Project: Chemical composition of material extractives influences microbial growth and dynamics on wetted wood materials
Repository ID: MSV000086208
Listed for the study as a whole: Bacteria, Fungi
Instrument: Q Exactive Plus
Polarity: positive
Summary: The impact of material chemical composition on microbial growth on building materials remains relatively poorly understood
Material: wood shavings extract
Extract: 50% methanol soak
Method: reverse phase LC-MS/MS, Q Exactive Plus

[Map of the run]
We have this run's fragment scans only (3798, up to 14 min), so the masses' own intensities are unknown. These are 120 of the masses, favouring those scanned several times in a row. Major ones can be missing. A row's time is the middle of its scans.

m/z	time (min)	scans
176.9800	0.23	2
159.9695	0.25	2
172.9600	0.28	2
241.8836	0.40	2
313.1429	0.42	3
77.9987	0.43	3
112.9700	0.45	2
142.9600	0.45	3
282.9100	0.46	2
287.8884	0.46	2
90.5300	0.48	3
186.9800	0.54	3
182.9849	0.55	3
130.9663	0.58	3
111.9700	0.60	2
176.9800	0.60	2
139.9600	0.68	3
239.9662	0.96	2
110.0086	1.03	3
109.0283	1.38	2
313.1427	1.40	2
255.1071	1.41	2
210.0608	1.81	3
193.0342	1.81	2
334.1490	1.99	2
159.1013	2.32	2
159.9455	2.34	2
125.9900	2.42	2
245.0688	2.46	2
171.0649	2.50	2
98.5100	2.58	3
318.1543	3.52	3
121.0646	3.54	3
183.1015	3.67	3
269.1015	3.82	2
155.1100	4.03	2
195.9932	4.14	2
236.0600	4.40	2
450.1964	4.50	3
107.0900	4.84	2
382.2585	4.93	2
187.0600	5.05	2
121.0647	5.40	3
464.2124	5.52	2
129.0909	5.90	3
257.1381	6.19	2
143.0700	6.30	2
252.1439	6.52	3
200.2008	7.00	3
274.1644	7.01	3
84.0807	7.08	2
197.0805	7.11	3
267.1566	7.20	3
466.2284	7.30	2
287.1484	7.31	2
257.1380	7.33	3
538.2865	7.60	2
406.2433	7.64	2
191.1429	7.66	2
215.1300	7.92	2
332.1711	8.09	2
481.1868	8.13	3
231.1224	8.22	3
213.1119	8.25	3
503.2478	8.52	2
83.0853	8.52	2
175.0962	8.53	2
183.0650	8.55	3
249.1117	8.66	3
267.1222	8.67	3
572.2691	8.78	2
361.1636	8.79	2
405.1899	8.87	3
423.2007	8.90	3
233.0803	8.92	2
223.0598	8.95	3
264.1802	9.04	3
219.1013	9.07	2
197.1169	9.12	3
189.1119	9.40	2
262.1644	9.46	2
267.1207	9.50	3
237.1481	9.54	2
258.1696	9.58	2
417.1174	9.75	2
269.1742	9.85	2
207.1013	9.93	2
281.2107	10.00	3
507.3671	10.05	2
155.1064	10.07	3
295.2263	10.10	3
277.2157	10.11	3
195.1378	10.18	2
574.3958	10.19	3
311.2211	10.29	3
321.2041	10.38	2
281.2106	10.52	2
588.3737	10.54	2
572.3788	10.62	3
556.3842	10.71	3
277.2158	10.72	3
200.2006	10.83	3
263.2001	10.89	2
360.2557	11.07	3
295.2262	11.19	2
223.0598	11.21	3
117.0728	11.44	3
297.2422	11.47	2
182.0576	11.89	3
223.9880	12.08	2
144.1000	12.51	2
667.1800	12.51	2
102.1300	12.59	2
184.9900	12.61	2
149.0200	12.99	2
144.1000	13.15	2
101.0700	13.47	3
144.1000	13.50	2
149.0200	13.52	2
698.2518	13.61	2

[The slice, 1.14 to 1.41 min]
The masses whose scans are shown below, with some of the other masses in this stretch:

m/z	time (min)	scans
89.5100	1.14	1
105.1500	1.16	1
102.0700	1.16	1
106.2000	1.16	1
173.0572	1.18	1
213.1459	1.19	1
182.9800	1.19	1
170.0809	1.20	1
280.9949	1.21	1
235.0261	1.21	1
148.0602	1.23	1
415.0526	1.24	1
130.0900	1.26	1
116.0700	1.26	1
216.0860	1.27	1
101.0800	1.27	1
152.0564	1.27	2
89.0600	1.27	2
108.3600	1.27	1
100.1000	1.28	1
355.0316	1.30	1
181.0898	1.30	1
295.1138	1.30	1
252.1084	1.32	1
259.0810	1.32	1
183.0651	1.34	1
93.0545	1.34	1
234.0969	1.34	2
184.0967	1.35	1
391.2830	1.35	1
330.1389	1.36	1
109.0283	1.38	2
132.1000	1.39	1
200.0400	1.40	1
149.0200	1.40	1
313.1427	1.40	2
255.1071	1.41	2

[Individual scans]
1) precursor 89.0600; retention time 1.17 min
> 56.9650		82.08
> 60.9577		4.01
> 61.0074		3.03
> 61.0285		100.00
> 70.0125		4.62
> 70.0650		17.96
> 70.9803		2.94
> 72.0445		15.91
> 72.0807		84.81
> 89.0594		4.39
Precursor loses C2H4 to 61.0285. Fragments with one fitting formula: 61.0285 C2H5O2+. No formula scored well. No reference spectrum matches.

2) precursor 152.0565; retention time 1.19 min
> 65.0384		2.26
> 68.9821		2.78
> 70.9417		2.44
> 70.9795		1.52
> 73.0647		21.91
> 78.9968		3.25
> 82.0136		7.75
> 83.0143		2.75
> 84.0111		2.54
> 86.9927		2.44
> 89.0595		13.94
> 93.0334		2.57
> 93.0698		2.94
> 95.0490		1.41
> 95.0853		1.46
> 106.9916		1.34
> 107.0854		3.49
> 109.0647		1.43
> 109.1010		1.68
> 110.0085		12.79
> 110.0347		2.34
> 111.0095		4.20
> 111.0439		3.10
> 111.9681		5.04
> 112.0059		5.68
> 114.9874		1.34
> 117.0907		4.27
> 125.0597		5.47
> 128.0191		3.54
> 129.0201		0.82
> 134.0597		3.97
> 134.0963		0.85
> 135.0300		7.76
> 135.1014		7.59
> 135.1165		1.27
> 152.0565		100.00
Best ion formula, uncertain: C5H6N5O+.

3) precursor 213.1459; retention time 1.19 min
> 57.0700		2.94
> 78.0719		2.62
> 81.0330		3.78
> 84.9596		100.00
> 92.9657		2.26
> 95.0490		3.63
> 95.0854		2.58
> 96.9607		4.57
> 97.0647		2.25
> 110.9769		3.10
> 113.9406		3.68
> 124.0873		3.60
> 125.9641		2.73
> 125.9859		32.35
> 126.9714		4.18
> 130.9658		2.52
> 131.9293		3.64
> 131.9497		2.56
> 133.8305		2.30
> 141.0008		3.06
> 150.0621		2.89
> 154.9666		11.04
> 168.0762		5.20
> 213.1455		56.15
Ion formula C10H22NaO3+; adduct and structure open. Another ion of the same compound would help confirm this. Much of the strong signal is not assigned to this ion.

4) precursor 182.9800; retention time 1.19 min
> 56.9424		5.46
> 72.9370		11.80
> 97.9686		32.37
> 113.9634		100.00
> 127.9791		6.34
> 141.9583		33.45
Likely inorganic or metal-containing ion.

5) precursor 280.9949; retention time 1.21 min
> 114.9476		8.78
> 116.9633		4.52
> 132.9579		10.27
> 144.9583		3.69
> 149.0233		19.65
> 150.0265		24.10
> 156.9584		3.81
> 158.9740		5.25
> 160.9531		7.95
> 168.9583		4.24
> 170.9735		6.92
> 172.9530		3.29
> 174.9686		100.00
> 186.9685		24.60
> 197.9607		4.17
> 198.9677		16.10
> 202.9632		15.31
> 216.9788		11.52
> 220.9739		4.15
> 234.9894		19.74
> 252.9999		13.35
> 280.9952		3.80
Likely inorganic or metal-containing ion.

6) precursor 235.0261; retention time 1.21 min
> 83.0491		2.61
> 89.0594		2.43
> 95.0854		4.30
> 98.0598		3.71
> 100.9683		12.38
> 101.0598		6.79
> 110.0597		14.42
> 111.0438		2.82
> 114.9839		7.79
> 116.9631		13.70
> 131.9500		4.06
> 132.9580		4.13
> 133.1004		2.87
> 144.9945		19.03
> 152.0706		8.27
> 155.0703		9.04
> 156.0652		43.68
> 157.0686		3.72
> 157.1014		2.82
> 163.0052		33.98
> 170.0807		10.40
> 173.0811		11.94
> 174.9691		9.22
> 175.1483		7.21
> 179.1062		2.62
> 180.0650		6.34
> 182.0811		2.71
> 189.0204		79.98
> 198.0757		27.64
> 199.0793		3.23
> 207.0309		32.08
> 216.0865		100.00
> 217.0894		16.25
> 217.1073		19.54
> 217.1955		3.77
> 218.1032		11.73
Precursor loses CO to 207.0309, CH2O2 to 189.0204. Fragments with one fitting formula: 155.0703 C8H11O3+, 101.0598 C5H9O2+. No formula scored well. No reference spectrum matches.

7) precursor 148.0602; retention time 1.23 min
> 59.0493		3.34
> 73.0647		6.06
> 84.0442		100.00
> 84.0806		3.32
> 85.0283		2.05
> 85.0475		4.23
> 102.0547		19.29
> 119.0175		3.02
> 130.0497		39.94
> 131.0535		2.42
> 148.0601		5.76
[M+H]+ of glutamic acid (C5H9NO4); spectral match. NC(CCC(=O)O)C(=O)O. (Organic acids and derivatives > Carboxylic acids and derivatives).
Assigned peaks: 148.0601 C5H10NO4+ precursor; 130.0497 C5H8NO3+ loss of H2O; 102.0547 C4H8NO2+ loss of CH2O2; 85.0283 C4H5O2+ loss of CH5NO2; 84.0442 C4H6NO+ loss of CH2O2 + H2O

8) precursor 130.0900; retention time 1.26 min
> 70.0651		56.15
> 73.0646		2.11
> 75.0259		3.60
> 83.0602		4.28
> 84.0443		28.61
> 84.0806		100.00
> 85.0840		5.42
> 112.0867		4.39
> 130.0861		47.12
No formula scored well. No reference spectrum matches.

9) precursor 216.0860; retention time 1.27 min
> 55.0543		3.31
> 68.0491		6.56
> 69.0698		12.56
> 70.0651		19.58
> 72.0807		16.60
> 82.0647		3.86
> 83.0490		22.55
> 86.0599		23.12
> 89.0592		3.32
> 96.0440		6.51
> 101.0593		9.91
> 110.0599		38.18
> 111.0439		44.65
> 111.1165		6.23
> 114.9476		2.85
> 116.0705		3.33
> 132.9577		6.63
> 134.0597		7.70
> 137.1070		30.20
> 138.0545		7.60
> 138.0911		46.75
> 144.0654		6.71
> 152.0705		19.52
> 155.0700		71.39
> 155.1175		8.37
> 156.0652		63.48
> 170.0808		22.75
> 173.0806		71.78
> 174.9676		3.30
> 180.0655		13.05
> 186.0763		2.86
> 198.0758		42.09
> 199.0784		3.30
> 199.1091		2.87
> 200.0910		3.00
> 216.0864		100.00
Ion formula C9H14NO5+; adduct and structure open.
Assigned peaks: 216.0864 C9H14NO5+ precursor; 198.0758 C9H12NO4+ loss of H2O; 180.0655 C9H10NO3+ loss of 2 H2O; 173.0806 C8H13O4+ loss of HNCO; 170.0808 C8H12NO3+ loss of CH2O2; 156.0652 C7H10NO3+ loss of C2H4O2; 155.0700 C8H11O3+ loss of CH3NO2; 152.0705 C8H10NO2+ loss of CH2O2 + H2O; 144.0654 C6H10NO3+ loss of C3H4O2; 138.0911 C8H12NO+ loss of CH2O4; 138.0545 C7H8NO2+ loss of C2H6O3; 134.0597 C8H8NO+; 116.0705 C5H10NO2+; 111.0439 C6H7O2+; 110.0599 C6H8NO+; 101.0593 C5H9O2+; 96.0440 C5H6NO+; 89.0592 C4H9O2+; 86.0599 C4H8NO+; 83.0490 C5H7O+; 82.0647 C5H8N+; 72.0807 C4H10N+; 70.0651 C4H8N+; 69.0698 C5H9+; 68.0491 C4H6N+; 55.0543 C4H7+

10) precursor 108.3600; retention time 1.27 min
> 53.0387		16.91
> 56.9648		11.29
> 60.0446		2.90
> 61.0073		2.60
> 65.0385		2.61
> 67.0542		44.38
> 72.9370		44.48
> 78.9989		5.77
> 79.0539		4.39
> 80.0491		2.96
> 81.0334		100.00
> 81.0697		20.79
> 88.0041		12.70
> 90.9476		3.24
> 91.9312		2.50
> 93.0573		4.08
No formula scored well. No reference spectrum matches.

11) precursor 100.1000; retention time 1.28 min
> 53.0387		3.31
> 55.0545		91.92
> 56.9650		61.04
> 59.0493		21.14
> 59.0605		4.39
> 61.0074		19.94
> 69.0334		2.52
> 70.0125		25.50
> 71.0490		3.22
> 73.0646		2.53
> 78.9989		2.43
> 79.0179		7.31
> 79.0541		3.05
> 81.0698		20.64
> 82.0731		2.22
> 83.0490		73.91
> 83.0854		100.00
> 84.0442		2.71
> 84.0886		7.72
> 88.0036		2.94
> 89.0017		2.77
Fragments with one fitting formula: 55.0545 C4H7+. No formula scored well. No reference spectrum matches.

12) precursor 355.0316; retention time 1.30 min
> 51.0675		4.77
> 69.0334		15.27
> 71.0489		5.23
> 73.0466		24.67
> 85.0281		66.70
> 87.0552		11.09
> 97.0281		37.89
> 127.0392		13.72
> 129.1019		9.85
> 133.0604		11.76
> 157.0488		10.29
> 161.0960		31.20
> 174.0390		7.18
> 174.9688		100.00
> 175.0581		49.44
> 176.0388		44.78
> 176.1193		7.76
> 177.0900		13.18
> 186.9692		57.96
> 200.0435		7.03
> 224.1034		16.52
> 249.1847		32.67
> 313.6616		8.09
Precursor loses C6H12O6 to 174.9688. Fragments with one fitting formula: 127.0392 C6H7O3+, 87.0552 C3H7N2O+, 85.0281 C4H5O2+, 69.0334 C4H5O+. No formula scored well. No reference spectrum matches.

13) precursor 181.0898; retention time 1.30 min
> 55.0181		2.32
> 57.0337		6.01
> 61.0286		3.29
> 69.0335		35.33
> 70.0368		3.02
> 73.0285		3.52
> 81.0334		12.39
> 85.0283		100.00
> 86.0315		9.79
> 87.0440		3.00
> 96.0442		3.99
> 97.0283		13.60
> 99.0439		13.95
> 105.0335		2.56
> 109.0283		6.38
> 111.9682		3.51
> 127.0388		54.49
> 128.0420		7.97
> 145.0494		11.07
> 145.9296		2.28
No formula scored well. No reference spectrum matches.

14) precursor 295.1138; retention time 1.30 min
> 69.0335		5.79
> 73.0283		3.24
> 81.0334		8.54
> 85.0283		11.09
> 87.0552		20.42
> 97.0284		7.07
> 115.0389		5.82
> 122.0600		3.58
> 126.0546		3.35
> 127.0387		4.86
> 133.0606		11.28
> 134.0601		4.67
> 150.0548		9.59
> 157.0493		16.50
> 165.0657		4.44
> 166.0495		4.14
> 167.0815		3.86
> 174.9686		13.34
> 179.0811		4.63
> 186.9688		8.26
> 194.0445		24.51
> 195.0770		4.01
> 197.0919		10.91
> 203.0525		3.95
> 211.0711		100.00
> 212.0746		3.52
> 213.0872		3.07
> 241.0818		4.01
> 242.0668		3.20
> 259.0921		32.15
Likely formula C10H18N2O8 ([M+H]+, ion C10H19N2O8+).
Assigned peaks: 259.0921 C10H15N2O6+ loss of 2 H2O; 241.0818 C10H13N2O5+ loss of 3 H2O; 211.0711 C9H11N2O4+; 197.0919 C9H13N2O3+; 195.0770 C9H11N2O3+; 194.0445 C9H8NO4+; 179.0811 C9H11N2O2+; 166.0495 C8H8NO3+; 165.0657 C8H9N2O2+; 157.0493 C7H9O4+; 150.0548 C8H8NO2+; 134.0601 C8H8NO+; 133.0606 C4H9N2O3+; 127.0387 C6H7O3+; 115.0389 C5H7O3+; 97.0284 C5H5O2+; 87.0552 C3H7N2O+; 85.0283 C4H5O2+; 81.0334 C5H5O+; 69.0335 C4H5O+
Structure candidates for C10H18N2O8 [M+H]+, most likely first: 0.31 Fructose-asparagine, NC(=O)CC(NCC(=O)C(O)C(O)C(O)CO)C(=O)O; 0.04 NC(=O)CC(NCC1(O)OCC(O)C(O)C1O)C(=O)O; 0.04 NC(=O)CC(NC(C=O)C(O)C(O)C(O)CO)C(=O)O (in silico); 0.61 not listed

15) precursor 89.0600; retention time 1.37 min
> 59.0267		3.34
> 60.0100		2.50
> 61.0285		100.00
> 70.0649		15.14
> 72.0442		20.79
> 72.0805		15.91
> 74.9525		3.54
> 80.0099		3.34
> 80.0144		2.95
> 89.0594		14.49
Precursor loses C2H4 to 61.0285. Fragments with one fitting formula: 61.0285 C2H5O2+. No formula scored well. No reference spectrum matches.

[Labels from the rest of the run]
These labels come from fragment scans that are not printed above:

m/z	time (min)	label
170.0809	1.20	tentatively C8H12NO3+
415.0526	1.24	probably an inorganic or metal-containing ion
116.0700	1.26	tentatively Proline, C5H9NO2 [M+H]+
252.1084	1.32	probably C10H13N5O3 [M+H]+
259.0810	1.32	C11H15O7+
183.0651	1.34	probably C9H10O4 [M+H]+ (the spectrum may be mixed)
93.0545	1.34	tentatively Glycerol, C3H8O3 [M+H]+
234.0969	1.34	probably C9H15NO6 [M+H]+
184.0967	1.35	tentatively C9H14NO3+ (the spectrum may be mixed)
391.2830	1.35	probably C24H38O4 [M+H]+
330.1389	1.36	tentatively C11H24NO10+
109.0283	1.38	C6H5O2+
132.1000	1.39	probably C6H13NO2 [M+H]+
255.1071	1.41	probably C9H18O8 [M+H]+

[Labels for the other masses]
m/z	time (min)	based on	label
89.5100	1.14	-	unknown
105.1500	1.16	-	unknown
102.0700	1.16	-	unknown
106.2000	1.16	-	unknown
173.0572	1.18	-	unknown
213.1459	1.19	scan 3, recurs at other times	probably C10H22NaO3+ (the spectrum may be mixed) (perhaps background, or a peak's tail)
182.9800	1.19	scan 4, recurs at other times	probably an inorganic or metal-containing ion (perhaps background, or a peak's tail)
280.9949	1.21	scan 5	probably an inorganic or metal-containing ion
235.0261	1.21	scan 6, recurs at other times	unknown (perhaps background, or a peak's tail)
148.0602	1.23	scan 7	putatively glutamic acid, C5H9NO4 [M+H]+
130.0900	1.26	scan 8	unknown
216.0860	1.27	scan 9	C9H14NO5+
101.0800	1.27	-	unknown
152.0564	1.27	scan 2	tentatively C5H6N5O+
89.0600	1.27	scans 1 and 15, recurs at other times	unknown (perhaps background, or a peak's tail)
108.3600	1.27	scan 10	unknown
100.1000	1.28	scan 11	unknown
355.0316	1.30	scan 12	unknown
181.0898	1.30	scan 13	unknown
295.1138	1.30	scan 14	probably C10H18N2O8 [M+H]+
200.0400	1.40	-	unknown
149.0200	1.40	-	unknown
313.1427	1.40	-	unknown